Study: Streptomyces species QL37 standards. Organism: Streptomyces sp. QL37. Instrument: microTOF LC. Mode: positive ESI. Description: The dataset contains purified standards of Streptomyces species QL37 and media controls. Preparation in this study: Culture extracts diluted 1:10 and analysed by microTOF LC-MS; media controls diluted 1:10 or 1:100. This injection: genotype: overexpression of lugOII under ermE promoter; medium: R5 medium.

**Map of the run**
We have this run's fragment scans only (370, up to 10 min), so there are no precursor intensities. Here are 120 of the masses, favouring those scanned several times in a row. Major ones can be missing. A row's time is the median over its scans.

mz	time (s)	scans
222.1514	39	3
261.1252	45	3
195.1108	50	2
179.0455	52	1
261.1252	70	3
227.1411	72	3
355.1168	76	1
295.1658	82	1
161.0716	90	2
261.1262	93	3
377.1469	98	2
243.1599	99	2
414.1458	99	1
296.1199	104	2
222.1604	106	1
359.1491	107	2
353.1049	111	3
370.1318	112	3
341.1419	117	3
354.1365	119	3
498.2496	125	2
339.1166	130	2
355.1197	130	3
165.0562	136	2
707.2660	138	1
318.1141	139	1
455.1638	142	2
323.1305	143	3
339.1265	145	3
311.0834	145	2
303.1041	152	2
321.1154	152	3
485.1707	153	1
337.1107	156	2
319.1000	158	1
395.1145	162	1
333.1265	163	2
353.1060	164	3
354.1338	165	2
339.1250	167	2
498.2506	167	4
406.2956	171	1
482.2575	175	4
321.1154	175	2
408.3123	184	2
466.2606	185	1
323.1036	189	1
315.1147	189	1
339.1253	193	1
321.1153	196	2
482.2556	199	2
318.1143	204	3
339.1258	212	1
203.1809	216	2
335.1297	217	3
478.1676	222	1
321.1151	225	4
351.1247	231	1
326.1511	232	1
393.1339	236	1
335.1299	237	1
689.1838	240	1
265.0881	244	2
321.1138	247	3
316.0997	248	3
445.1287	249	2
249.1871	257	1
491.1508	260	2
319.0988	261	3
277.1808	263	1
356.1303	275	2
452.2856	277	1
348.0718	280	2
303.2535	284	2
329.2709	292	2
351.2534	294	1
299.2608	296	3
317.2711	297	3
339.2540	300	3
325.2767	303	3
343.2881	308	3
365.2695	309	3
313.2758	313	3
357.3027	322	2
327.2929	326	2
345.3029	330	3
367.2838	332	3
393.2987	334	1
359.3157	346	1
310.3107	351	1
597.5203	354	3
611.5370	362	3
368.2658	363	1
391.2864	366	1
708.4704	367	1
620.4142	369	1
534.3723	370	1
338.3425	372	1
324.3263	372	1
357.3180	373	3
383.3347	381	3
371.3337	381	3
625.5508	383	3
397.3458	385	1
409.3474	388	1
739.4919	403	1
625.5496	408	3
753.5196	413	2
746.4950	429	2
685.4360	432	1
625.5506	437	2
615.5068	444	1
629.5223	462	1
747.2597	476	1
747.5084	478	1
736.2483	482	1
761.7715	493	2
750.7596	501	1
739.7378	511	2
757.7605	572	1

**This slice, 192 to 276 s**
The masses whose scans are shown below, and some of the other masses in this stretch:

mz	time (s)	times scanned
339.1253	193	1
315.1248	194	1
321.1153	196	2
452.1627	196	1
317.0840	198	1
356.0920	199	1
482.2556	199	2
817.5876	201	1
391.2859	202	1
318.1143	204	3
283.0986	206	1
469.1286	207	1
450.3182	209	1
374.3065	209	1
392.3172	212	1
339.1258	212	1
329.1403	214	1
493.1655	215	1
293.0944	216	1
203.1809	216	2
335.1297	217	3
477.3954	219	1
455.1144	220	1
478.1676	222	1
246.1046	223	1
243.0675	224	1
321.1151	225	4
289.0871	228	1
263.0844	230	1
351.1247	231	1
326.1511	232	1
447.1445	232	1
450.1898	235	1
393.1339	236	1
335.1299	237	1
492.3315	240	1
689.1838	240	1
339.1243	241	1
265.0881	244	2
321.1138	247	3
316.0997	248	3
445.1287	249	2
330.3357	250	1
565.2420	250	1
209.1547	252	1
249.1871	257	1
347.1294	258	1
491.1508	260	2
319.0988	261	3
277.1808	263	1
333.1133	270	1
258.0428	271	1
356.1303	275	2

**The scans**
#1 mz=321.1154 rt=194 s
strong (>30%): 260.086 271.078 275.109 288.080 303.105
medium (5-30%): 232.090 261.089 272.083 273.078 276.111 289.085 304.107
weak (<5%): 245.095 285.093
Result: Likely formula C20H16O4 ([M+H]+, ion C20H17O4+).
Peak formulas, by exact mass: 245.095 = C18H13O+; 271.078 = C19H11O2+; 275.109 = C19H15O2+

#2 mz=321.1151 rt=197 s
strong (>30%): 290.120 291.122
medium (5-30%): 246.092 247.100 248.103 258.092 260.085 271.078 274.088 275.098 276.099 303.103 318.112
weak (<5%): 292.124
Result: Likely metal adduct ion.

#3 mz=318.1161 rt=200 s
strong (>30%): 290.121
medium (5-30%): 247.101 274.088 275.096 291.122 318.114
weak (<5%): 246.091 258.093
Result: The ion is C20H16NO3+. This scan alone may not settle the call.
Peak formulas, by exact mass: 274.088 = C18H12NO2+; 290.121 = C19H16NO2+; 318.114 = C20H16NO3+ precursor

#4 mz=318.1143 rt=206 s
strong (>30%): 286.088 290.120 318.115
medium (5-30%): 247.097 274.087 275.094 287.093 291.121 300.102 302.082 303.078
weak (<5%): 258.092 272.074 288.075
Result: Likely formula C20H15NO3 ([M+H]+, ion C20H16NO3+).
Peak formulas, by exact mass: 258.092 = C18H12NO+; 274.087 = C18H12NO2+; 286.088 = C19H12NO2+; 290.120 = C19H16NO2+; 300.102 = C20H14NO2+; 302.082 = C19H12NO3+; 318.115 = C20H16NO3+ precursor

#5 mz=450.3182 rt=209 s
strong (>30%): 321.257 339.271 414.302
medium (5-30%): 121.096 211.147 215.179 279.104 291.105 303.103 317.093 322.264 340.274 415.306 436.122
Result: [M+H]+ of C26H43NO5; probably Glycoursodeoxycholic acid, CC(CCC(=O)NCC(=O)O)C1CCC2C3C(O)CC4CC(O)CCC4(C)C3CCC12C or a near isomer. Likely class: Steroids and steroid derivatives. This scan alone may not settle the call.
Peak formulas, by exact mass: 211.147 = C16H19+; 215.179 = C16H23+; 321.257 = C24H33+; 339.271 = C24H35O+; 414.302 = C26H40NO3+

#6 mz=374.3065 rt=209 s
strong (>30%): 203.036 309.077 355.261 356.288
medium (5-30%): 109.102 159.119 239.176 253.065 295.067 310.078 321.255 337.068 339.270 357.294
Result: Tentative composition C24H40NO2+. This ion alone may not settle the call. Much of the strong signal is not assigned to this ion.

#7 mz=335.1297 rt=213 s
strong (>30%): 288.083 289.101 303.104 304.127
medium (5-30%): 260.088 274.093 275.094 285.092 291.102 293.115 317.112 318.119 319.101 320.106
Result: The ion is C21H19O4+. This scan alone may not settle the call. Much of the strong signal is not assigned to this ion.

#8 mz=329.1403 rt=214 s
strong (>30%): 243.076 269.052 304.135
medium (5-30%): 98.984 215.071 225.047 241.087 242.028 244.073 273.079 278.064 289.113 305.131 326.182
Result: The ion is C19H21O5+. This scan alone may not settle the call. Much of the strong signal is not assigned to this ion.

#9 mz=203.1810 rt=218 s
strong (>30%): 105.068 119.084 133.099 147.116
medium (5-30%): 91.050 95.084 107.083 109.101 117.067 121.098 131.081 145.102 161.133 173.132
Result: The ion is C15H23+. This scan alone may not settle the call. Much of the strong signal is not assigned to this ion.

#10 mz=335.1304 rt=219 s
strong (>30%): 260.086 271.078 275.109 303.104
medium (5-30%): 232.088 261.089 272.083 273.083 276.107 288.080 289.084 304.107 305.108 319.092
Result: Likely formula C21H18O4 ([M+H]+, ion C21H19O4+).
Peak formulas, by exact mass: 271.078 = C19H11O2+; 275.109 = C19H15O2+; 289.084 = C19H13O3+; 303.104 = C20H15O3+

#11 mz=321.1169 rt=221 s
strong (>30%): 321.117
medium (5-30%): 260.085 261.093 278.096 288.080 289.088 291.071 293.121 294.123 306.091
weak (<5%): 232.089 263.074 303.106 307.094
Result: Losses from the precursor: H2O to 303.106, CO to 293.121, CH4O to 289.088, C2H4O2 to 261.093. Tentative formulas, best first: C17H21O4S+ 0.50; C11H22NaO9+ 0.46. Assuming C17H21O4S+: fragments: 303.106 C17H19O3S+, 293.121 C16H21O3S+, 291.071 C15H15O4S+, 289.088 C16H17O3S+, 263.074 C14H15O3S+, 261.093 C15H17O2S+.

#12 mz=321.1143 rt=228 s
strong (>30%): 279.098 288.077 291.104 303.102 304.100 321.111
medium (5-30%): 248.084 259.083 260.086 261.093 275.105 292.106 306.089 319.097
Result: Tentative composition C20H17O4+. This scan alone may not settle the call.
Peak formulas, by exact mass: 261.093 = C18H13O2+; 275.105 = C19H15O2+; 279.098 = C18H15O3+; 291.104 = C19H15O3+; 303.102 = C20H15O3+; 321.111 = C20H17O4+ precursor

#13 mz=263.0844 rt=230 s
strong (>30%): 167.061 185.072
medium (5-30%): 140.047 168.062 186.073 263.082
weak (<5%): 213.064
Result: Tentatively furan-2-yl(9H-pyrido[3,4-b]indol-1-yl)methanone, O=C(c1ccco1)c1nccc2c1[nH]c1ccccc12 (C16H10N2O2, [M+H]+).
Peak formulas, by exact mass: 167.061 = C11H7N2+; 263.082 = C16H11N2O2+ precursor
Ranked candidates for C16H10N2O2 [M+H]+: 0.66 furan-2-yl(9H-pyrido[3,4-b]indol-1-yl)methanone, O=C(c1ccco1)c1nccc2c1[nH]c1ccccc12; 0.03 furan-2-yl(pyrrolo[1,2-a]quinoxalin-4-yl)methanone, O=C(c1ccco1)c1nc2ccccc2n2cccc12; 0.31 other

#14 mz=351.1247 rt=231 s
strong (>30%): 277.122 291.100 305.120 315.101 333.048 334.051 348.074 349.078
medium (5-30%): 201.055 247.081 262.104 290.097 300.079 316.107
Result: Tentative composition C21H19O5+. Much of the strong signal is not assigned to this ion.

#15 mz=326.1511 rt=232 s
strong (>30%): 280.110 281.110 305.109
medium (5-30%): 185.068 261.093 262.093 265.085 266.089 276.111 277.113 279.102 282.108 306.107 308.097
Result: The ion is C18H20N3O3+. This scan alone may not settle the call. Much of the strong signal is not assigned to this ion.

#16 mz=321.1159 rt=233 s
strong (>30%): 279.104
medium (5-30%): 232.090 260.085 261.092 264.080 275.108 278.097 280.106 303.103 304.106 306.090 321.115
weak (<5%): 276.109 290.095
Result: Tentative composition C20H17O4+.
Peak formulas, by exact mass: 261.092 = C18H13O2+; 275.108 = C19H15O2+; 279.104 = C18H15O3+; 303.103 = C20H15O3+; 321.115 = C20H17O4+ precursor

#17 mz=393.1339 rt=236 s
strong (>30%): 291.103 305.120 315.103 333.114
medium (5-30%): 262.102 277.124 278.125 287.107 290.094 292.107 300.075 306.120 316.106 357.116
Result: Tentative composition C23H21O6+.
Peak formulas, by exact mass: 277.124 = C19H17O2+; 287.107 = C20H15O2+; 291.103 = C19H15O3+; 305.120 = C20H17O3+; 315.103 = C21H15O3+; 333.114 = C21H17O4+; 357.116 = C23H17O4+

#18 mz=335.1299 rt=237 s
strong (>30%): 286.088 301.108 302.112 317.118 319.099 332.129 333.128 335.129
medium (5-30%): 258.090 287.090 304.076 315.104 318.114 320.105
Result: Likely metal adduct ion.

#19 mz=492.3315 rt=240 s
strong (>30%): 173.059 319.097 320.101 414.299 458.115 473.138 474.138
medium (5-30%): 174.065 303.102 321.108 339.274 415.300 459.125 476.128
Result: Tentative composition C28H46NO6+. This scan alone may not settle the call. Much of the strong signal is not assigned to this ion.

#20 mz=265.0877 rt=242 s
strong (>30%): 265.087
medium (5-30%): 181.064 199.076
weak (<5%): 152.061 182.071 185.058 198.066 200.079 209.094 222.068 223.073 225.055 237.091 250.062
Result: Reads as calcium adduct ion (CaC11H17N2O3+).

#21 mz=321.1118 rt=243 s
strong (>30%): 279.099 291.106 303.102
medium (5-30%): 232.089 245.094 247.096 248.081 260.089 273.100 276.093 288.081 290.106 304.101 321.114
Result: The ion is C20H17O4+. This scan alone may not settle the call.
Peak formulas, by exact mass: 245.094 = C18H13O+; 279.099 = C18H15O3+; 303.102 = C20H15O3+

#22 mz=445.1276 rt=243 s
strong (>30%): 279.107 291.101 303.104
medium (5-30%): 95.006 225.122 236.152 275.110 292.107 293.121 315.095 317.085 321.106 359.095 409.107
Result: Tentative composition C24H22NaO7+. This ion alone may not settle the call.
Peak formulas, by exact mass: 303.104 = C20H15O3+; 321.106 = C18H18NaO4+; 359.095 = C22H15O5+

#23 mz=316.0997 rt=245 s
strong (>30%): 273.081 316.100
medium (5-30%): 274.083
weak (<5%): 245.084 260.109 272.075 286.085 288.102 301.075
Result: Tentative formulas, best first: C17H15FNO4+ 0.48.

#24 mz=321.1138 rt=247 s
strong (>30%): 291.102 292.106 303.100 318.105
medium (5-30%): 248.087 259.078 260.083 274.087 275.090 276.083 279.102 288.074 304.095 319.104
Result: Tentative composition C20H17O4+.

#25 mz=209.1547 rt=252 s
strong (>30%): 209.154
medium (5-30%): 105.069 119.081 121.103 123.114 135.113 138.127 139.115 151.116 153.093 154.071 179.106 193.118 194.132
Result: Tentative composition C13H21O2+. This scan alone may not settle the call.

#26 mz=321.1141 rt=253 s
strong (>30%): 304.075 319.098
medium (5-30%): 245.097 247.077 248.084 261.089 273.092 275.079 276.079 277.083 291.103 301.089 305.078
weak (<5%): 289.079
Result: Likely formula C20H16O4 ([M+H]+, ion C20H17O4+).

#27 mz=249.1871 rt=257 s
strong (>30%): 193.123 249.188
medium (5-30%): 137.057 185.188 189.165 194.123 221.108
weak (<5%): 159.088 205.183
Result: Losses from the precursor: C4H8 to 193.123, C2H4O2 to 189.165.

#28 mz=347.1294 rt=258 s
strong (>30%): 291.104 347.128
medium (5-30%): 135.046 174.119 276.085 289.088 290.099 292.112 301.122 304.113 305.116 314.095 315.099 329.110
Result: Tentative composition C22H19O4+.
Peak formulas, by exact mass: 289.088 = C19H13O3+; 291.104 = C19H15O3+; 301.122 = C21H17O2+; 305.116 = C20H17O3+; 315.099 = C21H15O3+; 347.128 = C22H19O4+ precursor
Ranked candidates for C22H18O4 [M+H]+: 0.08 Diospyrol, Cc1cc(O)c2c(O)c(-c3ccc4cc(C)cc(O)c4c3O)ccc2c1; 0.07 COc1ccc(-c2cc(=O)oc3cc4oc5c(c4cc23)CCCC5)cc1; 0.05 COc1cccc2cc(-c3cc(=O)oc4cc5c(cc34)CCCC5)oc12; 0.05 COc1cccc(-c2coc3cc4oc(=O)c5c(c4cc23)CCCC5)c1; 0.75 other

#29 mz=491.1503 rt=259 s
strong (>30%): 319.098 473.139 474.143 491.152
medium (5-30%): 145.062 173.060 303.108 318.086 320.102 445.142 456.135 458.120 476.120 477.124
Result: Likely formula C31H22O6 ([M+H]+, ion C31H23O6+). This scan alone may not settle the call.
Peak formulas, by exact mass: 173.060 = C11H9O2+; 319.098 = C20H15O4+; 445.142 = C30H21O4+; 473.139 = C31H21O5+; 491.152 = C31H23O6+ precursor

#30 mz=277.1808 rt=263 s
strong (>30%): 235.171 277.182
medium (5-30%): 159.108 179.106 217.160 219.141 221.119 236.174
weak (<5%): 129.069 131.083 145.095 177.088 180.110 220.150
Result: Likely formula C17H24O3 ([M+H]+, ion C17H25O3+). This scan alone may not settle the call.
Peak formulas, by exact mass: 179.106 = C11H15O2+; 217.160 = C15H21O+; 221.119 = C13H17O3+; 235.171 = C15H23O2+; 277.182 = C17H25O3+ precursor
Ranked candidates for C17H24O3 [M+H]+: 0.10 (2,6-ditert-butyl-4-formylphenyl) acetate, CC(=O)Oc1c(C(C)(C)C)cc(C=O)cc1C(C)(C)C; 0.90 other

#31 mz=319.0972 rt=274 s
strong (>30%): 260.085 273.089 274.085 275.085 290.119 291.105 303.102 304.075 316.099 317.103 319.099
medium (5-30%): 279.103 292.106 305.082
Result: Tentative composition C20H15O4+. This scan alone may not settle the call.

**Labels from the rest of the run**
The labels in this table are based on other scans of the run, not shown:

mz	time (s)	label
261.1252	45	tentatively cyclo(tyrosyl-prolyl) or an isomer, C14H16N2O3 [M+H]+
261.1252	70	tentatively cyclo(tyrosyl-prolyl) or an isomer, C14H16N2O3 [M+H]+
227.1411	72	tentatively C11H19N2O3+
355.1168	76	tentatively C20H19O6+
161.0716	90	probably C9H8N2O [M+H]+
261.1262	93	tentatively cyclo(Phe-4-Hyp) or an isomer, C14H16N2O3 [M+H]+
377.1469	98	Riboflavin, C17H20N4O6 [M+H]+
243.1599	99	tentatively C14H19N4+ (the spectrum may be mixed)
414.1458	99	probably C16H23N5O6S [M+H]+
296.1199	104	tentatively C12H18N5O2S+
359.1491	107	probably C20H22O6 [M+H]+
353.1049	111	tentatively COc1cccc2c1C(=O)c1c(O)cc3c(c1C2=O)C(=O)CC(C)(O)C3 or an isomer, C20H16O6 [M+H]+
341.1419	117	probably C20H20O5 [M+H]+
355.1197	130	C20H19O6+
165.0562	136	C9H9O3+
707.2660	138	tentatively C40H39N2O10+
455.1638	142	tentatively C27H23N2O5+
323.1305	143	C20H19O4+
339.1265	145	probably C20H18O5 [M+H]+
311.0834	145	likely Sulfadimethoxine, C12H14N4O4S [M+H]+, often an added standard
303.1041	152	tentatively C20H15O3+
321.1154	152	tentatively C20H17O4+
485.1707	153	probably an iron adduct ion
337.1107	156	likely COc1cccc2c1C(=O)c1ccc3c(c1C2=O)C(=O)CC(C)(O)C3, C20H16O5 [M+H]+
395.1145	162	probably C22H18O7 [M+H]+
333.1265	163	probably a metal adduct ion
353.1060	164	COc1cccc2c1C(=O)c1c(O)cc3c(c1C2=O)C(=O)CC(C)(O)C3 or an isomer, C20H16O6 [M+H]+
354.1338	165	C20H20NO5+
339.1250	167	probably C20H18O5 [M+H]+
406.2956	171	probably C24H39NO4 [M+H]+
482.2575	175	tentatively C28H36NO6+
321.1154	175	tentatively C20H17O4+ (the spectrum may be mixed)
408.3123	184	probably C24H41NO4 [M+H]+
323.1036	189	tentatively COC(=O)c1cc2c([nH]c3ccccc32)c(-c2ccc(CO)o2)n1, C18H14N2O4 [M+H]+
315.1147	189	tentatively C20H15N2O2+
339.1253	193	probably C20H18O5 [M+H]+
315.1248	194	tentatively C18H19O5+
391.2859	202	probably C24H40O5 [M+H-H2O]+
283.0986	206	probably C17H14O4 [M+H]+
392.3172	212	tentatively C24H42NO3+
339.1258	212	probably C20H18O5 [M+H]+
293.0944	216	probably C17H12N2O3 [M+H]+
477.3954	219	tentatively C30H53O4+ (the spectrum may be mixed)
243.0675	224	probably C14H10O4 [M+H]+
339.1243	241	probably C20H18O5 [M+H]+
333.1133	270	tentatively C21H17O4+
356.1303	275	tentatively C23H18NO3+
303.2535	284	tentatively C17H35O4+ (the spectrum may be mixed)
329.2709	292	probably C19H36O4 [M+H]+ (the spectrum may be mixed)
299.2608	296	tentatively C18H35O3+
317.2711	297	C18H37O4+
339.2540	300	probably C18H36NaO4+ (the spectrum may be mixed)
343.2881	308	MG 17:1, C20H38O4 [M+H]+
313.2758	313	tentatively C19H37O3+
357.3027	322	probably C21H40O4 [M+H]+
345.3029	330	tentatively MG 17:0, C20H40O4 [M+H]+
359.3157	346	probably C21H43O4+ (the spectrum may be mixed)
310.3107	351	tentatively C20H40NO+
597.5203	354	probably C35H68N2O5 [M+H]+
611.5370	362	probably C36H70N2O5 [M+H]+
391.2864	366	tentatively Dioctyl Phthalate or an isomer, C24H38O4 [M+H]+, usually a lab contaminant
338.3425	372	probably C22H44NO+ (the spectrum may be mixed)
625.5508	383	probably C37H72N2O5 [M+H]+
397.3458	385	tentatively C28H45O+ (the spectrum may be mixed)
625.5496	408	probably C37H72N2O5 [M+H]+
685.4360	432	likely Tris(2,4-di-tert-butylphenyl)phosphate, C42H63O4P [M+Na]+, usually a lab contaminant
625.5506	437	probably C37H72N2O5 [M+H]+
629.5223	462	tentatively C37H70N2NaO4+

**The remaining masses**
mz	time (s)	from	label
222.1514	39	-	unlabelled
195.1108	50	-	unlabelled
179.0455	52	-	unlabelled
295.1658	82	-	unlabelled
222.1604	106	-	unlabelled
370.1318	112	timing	probably [M+NH4]+ of the molecule that gives 353.1049 (C20H16O6)
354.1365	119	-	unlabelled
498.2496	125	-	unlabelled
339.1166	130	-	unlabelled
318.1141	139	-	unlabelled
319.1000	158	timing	probably [M+H-H2O]+ of the molecule that gives 337.1107 (C20H16O5)
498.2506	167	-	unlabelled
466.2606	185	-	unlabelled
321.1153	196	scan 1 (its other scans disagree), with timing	probably [M+H-H2O]+ of the molecule that gives 339.1253 (C20H18O5)
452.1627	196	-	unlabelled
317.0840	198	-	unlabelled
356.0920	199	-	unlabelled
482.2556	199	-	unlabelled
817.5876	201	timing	probably [2M+H]+ of the molecule that gives 391.2859 (C24H40O5)
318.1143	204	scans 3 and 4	probably C20H15NO3 [M+H]+
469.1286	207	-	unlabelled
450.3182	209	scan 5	likely Glycoursodeoxycholic acid or an isomer, C26H43NO5 [M+H]+
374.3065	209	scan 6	tentatively C24H40NO2+ (the spectrum may be mixed)
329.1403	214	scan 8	probably C19H21O5+ (the spectrum may be mixed)
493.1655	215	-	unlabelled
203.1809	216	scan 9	probably C15H23+ (the spectrum may be mixed)
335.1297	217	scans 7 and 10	probably C21H18O4 [M+H]+
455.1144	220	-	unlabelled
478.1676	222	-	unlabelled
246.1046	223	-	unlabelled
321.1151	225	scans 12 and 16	tentatively C20H17O4+
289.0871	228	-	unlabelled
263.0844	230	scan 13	tentatively furan-2-yl(9H-pyrido[3,4-b]indol-1-yl)methanone, C16H10N2O2 [M+H]+
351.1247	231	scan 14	tentatively C21H19O5+ (the spectrum may be mixed)
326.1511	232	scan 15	probably C18H20N3O3+ (the spectrum may be mixed)
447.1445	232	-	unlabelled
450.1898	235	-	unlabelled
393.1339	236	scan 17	tentatively C23H21O6+
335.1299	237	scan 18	probably a metal adduct ion
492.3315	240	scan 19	tentatively C28H46NO6+ (the spectrum may be mixed)
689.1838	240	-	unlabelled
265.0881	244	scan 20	probably a calcium adduct ion
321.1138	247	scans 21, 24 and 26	probably C20H16O4 [M+H]+
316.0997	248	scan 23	unlabelled
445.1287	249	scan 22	tentatively C24H22NaO7+
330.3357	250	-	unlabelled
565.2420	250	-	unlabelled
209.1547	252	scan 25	tentatively C13H21O2+
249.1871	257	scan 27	unlabelled
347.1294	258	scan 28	tentatively C22H19O4+
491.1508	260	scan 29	probably C31H22O6 [M+H]+
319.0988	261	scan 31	tentatively C20H15O4+
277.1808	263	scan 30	probably C17H24O3 [M+H]+
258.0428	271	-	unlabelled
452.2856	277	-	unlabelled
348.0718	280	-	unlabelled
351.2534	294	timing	probably [M+Na]+ of the molecule that gives 329.2709 (C19H36O4)
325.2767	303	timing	probably [M+H-H2O]+ of the molecule that gives 343.2881 (MG 17:1)
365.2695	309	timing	probably [M+Na]+ of the molecule that gives 343.2881 (MG 17:1)
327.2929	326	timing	probably [M+H-H2O]+ of the molecule that gives 345.3029 (tentatively MG 17:0)
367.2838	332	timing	probably [M+Na]+ of the molecule that gives 345.3029 (tentatively MG 17:0)
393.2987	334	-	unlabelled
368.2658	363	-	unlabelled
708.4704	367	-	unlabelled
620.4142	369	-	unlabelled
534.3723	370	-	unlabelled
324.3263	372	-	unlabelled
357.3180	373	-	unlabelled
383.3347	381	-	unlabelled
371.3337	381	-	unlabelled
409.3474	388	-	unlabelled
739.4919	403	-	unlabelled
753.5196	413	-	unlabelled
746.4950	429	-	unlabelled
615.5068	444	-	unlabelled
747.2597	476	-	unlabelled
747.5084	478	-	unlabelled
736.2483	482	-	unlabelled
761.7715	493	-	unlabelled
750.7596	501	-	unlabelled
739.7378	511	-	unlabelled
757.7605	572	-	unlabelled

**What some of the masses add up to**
- At 111 s, 2 masses probably come from one molecule, tentatively COc1cccc2c1C(=O)c1c(O)cc3c(c1C2=O)C(=O)CC(C)(O)C3 or an isomer (C20H16O6): 353.1049 [M+H]+ and 370.1318 [M+NH4]+.
- At 156 s, 2 masses probably come from one molecule, likely COc1cccc2c1C(=O)c1ccc3c(c1C2=O)C(=O)CC(C)(O)C3 (C20H16O5): 337.1107 [M+H]+ and 319.1000 [M+H-H2O]+.
- At 193 s, 2 masses probably come from one molecule, C20H18O5: 339.1253 [M+H]+ and 321.1153 [M+H-H2O]+.
- At 202 s, 2 masses probably come from one molecule, C24H40O5: 391.2859 [M+H-H2O]+ and 817.5876 [2M+H]+.
- At 292 s, 2 masses probably come from one molecule, C19H36O4: 329.2709 [M+H]+ and 351.2534 [M+Na]+.
- At 308 s, 3 masses probably come from one molecule, MG 17:1 (C20H38O4): 343.2881 [M+H]+, 365.2695 [M+Na]+ and 325.2767 [M+H-H2O]+.
- At 330 s, 3 masses probably come from one molecule, tentatively MG 17:0 (C20H40O4): 345.3029 [M+H]+, 367.2838 [M+Na]+ and 327.2929 [M+H-H2O]+.